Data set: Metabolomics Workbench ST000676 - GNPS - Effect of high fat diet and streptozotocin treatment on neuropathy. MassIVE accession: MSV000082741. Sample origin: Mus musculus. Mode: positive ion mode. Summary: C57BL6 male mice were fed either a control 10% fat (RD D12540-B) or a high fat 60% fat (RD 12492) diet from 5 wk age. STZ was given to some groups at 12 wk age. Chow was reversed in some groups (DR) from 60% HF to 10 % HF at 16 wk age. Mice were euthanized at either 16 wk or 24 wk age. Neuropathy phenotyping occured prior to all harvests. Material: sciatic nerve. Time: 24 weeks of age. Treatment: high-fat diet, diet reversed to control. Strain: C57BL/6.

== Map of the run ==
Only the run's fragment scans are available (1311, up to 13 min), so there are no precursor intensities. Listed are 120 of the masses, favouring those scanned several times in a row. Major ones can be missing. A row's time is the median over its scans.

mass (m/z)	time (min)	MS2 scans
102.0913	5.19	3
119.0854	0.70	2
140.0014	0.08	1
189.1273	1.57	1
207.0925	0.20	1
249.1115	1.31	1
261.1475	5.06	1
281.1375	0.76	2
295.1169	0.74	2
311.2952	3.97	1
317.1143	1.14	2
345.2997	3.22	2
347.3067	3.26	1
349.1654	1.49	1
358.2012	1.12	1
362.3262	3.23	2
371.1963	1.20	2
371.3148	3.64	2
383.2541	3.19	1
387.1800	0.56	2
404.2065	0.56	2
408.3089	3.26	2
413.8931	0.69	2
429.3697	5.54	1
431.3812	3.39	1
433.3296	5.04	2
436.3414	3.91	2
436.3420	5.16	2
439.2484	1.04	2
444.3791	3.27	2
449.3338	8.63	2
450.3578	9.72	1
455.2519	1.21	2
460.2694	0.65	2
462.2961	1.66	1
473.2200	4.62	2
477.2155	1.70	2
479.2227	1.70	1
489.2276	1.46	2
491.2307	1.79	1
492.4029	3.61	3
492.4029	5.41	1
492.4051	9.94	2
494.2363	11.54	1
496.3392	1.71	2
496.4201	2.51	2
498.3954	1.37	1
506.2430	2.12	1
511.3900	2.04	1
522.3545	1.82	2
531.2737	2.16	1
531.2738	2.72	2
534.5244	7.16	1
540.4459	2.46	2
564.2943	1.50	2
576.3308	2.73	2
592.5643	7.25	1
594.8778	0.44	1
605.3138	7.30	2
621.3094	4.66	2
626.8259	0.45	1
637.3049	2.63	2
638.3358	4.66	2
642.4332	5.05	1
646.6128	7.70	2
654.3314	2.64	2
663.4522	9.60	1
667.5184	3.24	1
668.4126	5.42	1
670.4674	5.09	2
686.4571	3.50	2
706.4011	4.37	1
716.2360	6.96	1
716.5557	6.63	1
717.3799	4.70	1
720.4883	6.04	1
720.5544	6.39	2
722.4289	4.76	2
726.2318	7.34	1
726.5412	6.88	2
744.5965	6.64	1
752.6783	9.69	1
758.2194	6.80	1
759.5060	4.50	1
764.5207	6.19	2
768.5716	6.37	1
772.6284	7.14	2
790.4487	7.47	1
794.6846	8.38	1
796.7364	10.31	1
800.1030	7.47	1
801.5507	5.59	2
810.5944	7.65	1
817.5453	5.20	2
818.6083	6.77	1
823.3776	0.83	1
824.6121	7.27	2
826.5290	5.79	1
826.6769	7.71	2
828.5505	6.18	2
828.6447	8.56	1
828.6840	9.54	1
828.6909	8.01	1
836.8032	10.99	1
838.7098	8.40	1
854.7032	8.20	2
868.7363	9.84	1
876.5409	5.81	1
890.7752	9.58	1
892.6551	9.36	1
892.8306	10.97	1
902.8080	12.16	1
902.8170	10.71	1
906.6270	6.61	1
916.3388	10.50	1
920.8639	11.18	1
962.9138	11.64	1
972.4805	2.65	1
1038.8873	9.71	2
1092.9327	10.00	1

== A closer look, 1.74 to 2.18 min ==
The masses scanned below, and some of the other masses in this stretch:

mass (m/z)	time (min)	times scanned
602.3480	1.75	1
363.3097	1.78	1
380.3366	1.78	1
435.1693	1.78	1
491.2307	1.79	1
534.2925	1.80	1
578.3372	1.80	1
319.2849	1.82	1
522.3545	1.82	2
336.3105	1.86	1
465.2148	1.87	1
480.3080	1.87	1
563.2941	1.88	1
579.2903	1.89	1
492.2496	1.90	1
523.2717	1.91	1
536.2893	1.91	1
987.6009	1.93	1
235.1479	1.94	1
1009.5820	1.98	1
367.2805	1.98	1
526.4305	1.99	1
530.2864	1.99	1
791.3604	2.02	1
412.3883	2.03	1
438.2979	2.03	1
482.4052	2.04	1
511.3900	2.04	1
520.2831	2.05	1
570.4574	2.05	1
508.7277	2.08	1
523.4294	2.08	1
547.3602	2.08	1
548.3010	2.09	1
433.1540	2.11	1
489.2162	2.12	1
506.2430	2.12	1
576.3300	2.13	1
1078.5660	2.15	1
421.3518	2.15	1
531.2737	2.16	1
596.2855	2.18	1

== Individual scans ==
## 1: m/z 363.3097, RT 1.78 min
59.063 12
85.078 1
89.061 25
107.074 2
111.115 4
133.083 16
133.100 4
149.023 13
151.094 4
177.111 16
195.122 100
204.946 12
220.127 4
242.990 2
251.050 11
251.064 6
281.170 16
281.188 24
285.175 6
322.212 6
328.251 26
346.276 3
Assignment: Ranked ion formulas (unconfirmed): C20H43O5+ 0.08. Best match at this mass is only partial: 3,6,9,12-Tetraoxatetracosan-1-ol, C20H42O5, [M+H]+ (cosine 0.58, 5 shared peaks).

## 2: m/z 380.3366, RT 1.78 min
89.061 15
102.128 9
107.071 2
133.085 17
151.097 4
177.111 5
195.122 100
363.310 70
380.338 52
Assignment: [M+NH4]+ of C20H42O5; probably 3,6,9,12-Tetraoxatetracosan-1-ol, CCCCCCCCCCCCOCCOCCOCCOCCO or a near isomer. Confidence 0.79. Class: Organooxygen compounds.
Peak formulas, by exact mass:
195.122 C8H19O5+ (loss of C12H27N)
363.310 C20H43O5+ (loss of NH3)
380.338 precursor

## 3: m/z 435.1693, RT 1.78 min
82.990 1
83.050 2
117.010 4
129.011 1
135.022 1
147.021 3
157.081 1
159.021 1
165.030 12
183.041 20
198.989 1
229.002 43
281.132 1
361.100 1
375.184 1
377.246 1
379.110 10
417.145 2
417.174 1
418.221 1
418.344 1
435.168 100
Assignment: C19H33O7P2+; most likely C19H32O7P2 as [M+H]+. No structure assigned. Confidence 0.80.
Structure candidates for C19H32O7P2 [M+H]+, most likely first:
CC(C)(C)c1ccc(OP2OCC(CO)(COP(O)O)CO2)c(C(C)(C)C)c1 (in silico): 18%
not listed: 82%
Peak formulas, by exact mass:
83.050 C5H7O+
147.021 C5H8O3P+
229.002 C5H11O6P2+
435.168 precursor

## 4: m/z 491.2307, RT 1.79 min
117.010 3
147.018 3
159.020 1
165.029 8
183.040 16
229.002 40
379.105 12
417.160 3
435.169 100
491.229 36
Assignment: Tentative composition C23H41O7P2+. Confidence 0.59. Class: Benzene and substituted derivatives.
Peak formulas, by exact mass:
229.002 C5H11O6P2+
379.105 C15H25O7P2+ (loss of C8H16)
435.169 C19H33O7P2+ (loss of C4H8)
491.229 precursor

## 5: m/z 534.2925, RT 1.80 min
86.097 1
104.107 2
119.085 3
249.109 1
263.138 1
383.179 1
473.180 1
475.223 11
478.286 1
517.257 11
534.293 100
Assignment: Tentative composition C24H50KNO7P+. This scan alone may not settle the call. Confidence 0.60.
Peak formulas, by exact mass:
86.097 C5H12N+
104.107 C5H14NO+
119.085 C9H11+
475.223 C21H41KO7P+ (loss of C3H9N)
534.293 precursor

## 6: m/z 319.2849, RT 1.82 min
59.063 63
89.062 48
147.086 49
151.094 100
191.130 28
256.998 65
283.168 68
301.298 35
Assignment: Tentative composition C18H39O4+. This scan alone may not settle the call.

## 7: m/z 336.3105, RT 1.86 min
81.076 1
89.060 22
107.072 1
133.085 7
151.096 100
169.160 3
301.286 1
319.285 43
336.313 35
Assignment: [M+NH4]+ of C18H38O4; probably Triethylene Glycol Monododecyl Ether, CCCCCCCCCCCCOCCOCCOCCO or a near isomer. Confidence 0.80. Class: Organooxygen compounds.
Peak formulas, by exact mass:
151.096 C6H15O4+ (loss of C12H27N)
319.285 C18H39O4+ (loss of NH3)
336.313 precursor

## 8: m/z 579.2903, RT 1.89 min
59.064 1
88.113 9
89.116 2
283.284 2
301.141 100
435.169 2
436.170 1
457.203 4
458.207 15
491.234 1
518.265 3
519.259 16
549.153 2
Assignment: Ion formula C32H44NaO8+; adduct and structure open. This scan alone may not settle the call. Confidence 0.95.
Peak formulas, by exact mass:
301.141 C16H22NaO4+

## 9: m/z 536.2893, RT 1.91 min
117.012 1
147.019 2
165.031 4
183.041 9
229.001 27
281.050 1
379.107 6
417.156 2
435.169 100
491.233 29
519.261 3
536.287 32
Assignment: Precursor loses C2H7N to 491.233. No confident formula. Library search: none.

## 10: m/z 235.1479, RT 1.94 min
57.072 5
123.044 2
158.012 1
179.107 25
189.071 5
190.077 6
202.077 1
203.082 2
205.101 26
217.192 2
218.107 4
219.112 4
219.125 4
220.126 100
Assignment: Tentative composition C18H19+. Possibly formed in the source. Confidence 0.78.
Peak formulas, by exact mass:
205.101 C16H13+ (loss of C2H6)
220.126 C17H16+•

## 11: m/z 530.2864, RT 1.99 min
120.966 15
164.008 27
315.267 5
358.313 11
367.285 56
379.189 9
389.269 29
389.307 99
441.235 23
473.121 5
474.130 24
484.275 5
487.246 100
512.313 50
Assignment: C24H46NNaO8P+; most likely C24H46NO8P as [M+Na]+. No structure assigned. Confidence 0.81. Class: Glycerophospholipids.
Peak formulas, by exact mass:
164.008 C2H8NNaO4P+
367.285 C22H39O4+ (loss of C2H7NNaO4P)
441.235 C21H39NaO6P+ (loss of C3H7NO2)
487.246 C22H41NaO8P+ (loss of C2H5N)

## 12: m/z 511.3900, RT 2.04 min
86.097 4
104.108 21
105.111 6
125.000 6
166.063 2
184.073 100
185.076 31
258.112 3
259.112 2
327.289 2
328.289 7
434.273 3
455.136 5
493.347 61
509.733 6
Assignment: C25H56N2O6P+; most likely C25H52NO6P as [M+NH4]+. No structure assigned. Confidence 0.75. Class: Glycerophospholipids.
Peak formulas, by exact mass:
104.108 C5H14NO+
125.000 C2H6O4P+
184.073 C5H15NO4P+

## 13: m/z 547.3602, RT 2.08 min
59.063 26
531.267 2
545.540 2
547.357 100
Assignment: Tentative composition C27H56KO8+. Another ion of the same compound would help confirm this.

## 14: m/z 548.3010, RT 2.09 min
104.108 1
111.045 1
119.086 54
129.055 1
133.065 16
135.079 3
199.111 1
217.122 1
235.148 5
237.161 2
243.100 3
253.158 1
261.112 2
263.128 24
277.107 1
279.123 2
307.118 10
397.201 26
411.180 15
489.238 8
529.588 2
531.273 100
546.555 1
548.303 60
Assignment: C33H42NO6+; most likely C33H38O6 as [M+NH4]+. No structure assigned. Confidence 0.90.
Peak formulas, by exact mass:
119.086 C9H11+
133.065 C9H9O+
235.148 C18H19+
263.128 C15H19O4+
307.118 C16H19O6+
397.201 C24H29O5+ (loss of C9H13NO)
411.180 C24H27O6+ (loss of C9H15N)
531.273 C33H39O6+ (loss of NH3)
548.303 precursor

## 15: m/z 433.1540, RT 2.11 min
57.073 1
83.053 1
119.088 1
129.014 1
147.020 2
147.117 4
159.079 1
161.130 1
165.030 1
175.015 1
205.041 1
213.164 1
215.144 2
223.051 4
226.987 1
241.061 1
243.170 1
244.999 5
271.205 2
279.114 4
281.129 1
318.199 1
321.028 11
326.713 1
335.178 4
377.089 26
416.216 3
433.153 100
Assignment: Precursor loses H3PO4 to 335.178. Low-mass fragments fit 147.117 C11H15+. No confident formula. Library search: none.

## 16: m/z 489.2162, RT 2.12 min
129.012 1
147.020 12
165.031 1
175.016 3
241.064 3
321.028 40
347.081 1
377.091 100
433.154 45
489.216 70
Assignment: Tentative composition C23H39O7P2+. Another ion of the same compound would help confirm this. Confidence 0.80.
Peak formulas, by exact mass:
147.020 C5H8O3P+
321.028 C11H15O7P2+ (loss of C12H24)
377.091 C15H23O7P2+ (loss of C8H16)
433.154 C19H31O7P2+ (loss of C4H8)
489.216 precursor

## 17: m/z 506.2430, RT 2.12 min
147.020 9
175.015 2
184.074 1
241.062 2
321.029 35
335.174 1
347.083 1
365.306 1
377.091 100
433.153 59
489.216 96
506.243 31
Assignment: C23H42NO7P2+; most likely C23H38O7P2 as [M+NH4]+. No structure assigned. Confidence 0.81.
Structure candidates for C23H38O7P2 [M+NH4]+, most likely first:
CC(C)(C)c1cc(C(C)(C)C)c(OP2OCC3(CO2)COP(=O)(O)OC3)c(C(C)(C)C)c1 (in silico): 18%
not listed: 82%
Peak formulas, by exact mass:
147.020 C5H8O3P+
321.029 C11H15O7P2+ (loss of C12H27N)
377.091 C15H23O7P2+ (loss of C8H19N)
433.153 C19H31O7P2+ (loss of C4H11N)
489.216 C23H39O7P2+ (loss of NH3)
506.243 precursor

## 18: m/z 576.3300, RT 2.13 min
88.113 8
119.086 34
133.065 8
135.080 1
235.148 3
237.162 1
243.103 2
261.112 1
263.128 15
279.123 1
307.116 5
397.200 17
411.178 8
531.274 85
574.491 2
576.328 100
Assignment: Precursor loses C2H7N to 531.274. Low-mass fragments fit 119.086 C9H11+, 88.113 C5H14N+. Ranked ion formulas (unconfirmed): C28H51NO9P+ 0.28; C35H46NO6+ 0.25. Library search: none.

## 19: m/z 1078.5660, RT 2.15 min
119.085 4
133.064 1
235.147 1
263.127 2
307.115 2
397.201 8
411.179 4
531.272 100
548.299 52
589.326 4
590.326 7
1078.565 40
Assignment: Comes out with scan 14, and together they fit one molecule, C33H38O6, as [M+NH4]+ there and [2M+NH4]+ here. So this ion is probably C66H80NO12+.

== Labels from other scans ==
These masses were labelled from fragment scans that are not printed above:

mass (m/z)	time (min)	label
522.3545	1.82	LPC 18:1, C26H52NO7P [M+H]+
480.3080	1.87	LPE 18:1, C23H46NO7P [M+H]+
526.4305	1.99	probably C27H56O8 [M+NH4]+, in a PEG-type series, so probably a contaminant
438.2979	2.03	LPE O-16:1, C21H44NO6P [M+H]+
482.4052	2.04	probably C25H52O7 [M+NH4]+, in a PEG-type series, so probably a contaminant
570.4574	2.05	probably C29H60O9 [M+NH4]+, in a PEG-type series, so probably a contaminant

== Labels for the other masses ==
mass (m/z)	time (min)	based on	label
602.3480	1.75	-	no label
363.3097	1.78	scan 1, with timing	probably [M+H]+ of the molecule that gives 380.3366 (likely 3,6,9,12-Tetraoxatetracosan-1-ol or an isomer), usually a lab contaminant
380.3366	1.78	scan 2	likely 3,6,9,12-Tetraoxatetracosan-1-ol or an isomer, C20H42O5 [M+NH4]+, usually a lab contaminant
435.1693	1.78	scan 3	probably C19H32O7P2 [M+H]+
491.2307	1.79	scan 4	tentatively C23H41O7P2+
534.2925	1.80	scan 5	tentatively C24H50KNO7P+
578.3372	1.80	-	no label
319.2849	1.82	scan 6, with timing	probably [M+H]+ of the molecule that gives 336.3105 (likely Triethylene Glycol Monododecyl Ether or an isomer), usually a lab contaminant
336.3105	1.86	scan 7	likely Triethylene Glycol Monododecyl Ether or an isomer, C18H38O4 [M+NH4]+, usually a lab contaminant
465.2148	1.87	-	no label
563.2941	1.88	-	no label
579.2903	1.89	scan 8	probably C32H44NaO8+
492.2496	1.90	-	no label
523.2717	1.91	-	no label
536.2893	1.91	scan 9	no label
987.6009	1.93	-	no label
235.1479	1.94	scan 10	tentatively C18H19+
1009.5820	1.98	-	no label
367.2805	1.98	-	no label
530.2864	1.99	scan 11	probably C24H46NO8P [M+Na]+
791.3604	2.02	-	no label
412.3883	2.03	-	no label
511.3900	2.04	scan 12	probably C25H52NO6P [M+NH4]+
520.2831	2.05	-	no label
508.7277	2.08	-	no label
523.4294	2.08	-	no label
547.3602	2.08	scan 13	tentatively C27H56KO8+
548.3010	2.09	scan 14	probably C33H38O6 [M+NH4]+
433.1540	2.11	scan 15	no label
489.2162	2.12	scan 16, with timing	probably [M+H]+ of the molecule that gives 506.2430 (C23H38O7P2)
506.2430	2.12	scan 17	probably C23H38O7P2 [M+NH4]+
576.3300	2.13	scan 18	no label
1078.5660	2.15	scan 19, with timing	probably [2M+NH4]+ of the molecule that gives 548.3010 (C33H38O6)
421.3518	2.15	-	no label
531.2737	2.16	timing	probably [M+H]+ of the molecule that gives 548.3010 (C33H38O6)
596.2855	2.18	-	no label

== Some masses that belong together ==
- At 1.78 min, 2 masses probably come from one molecule, likely 3,6,9,12-Tetraoxatetracosan-1-ol or an isomer (C20H42O5), usually a lab contaminant: 380.3366 [M+NH4]+ and 363.3097 [M+H]+.
- At 1.86 min, 2 masses probably come from one molecule, likely Triethylene Glycol Monododecyl Ether or an isomer (C18H38O4), usually a lab contaminant: 336.3105 [M+NH4]+ and 319.2849 [M+H]+.
- At 2.09 min, 3 masses probably come from one molecule, C33H38O6: 548.3010 [M+NH4]+, 531.2737 [M+H]+ and 1078.5660 [2M+NH4]+.
- At 2.12 min, 2 masses probably come from one molecule, C23H38O7P2: 506.2430 [M+NH4]+ and 489.2162 [M+H]+.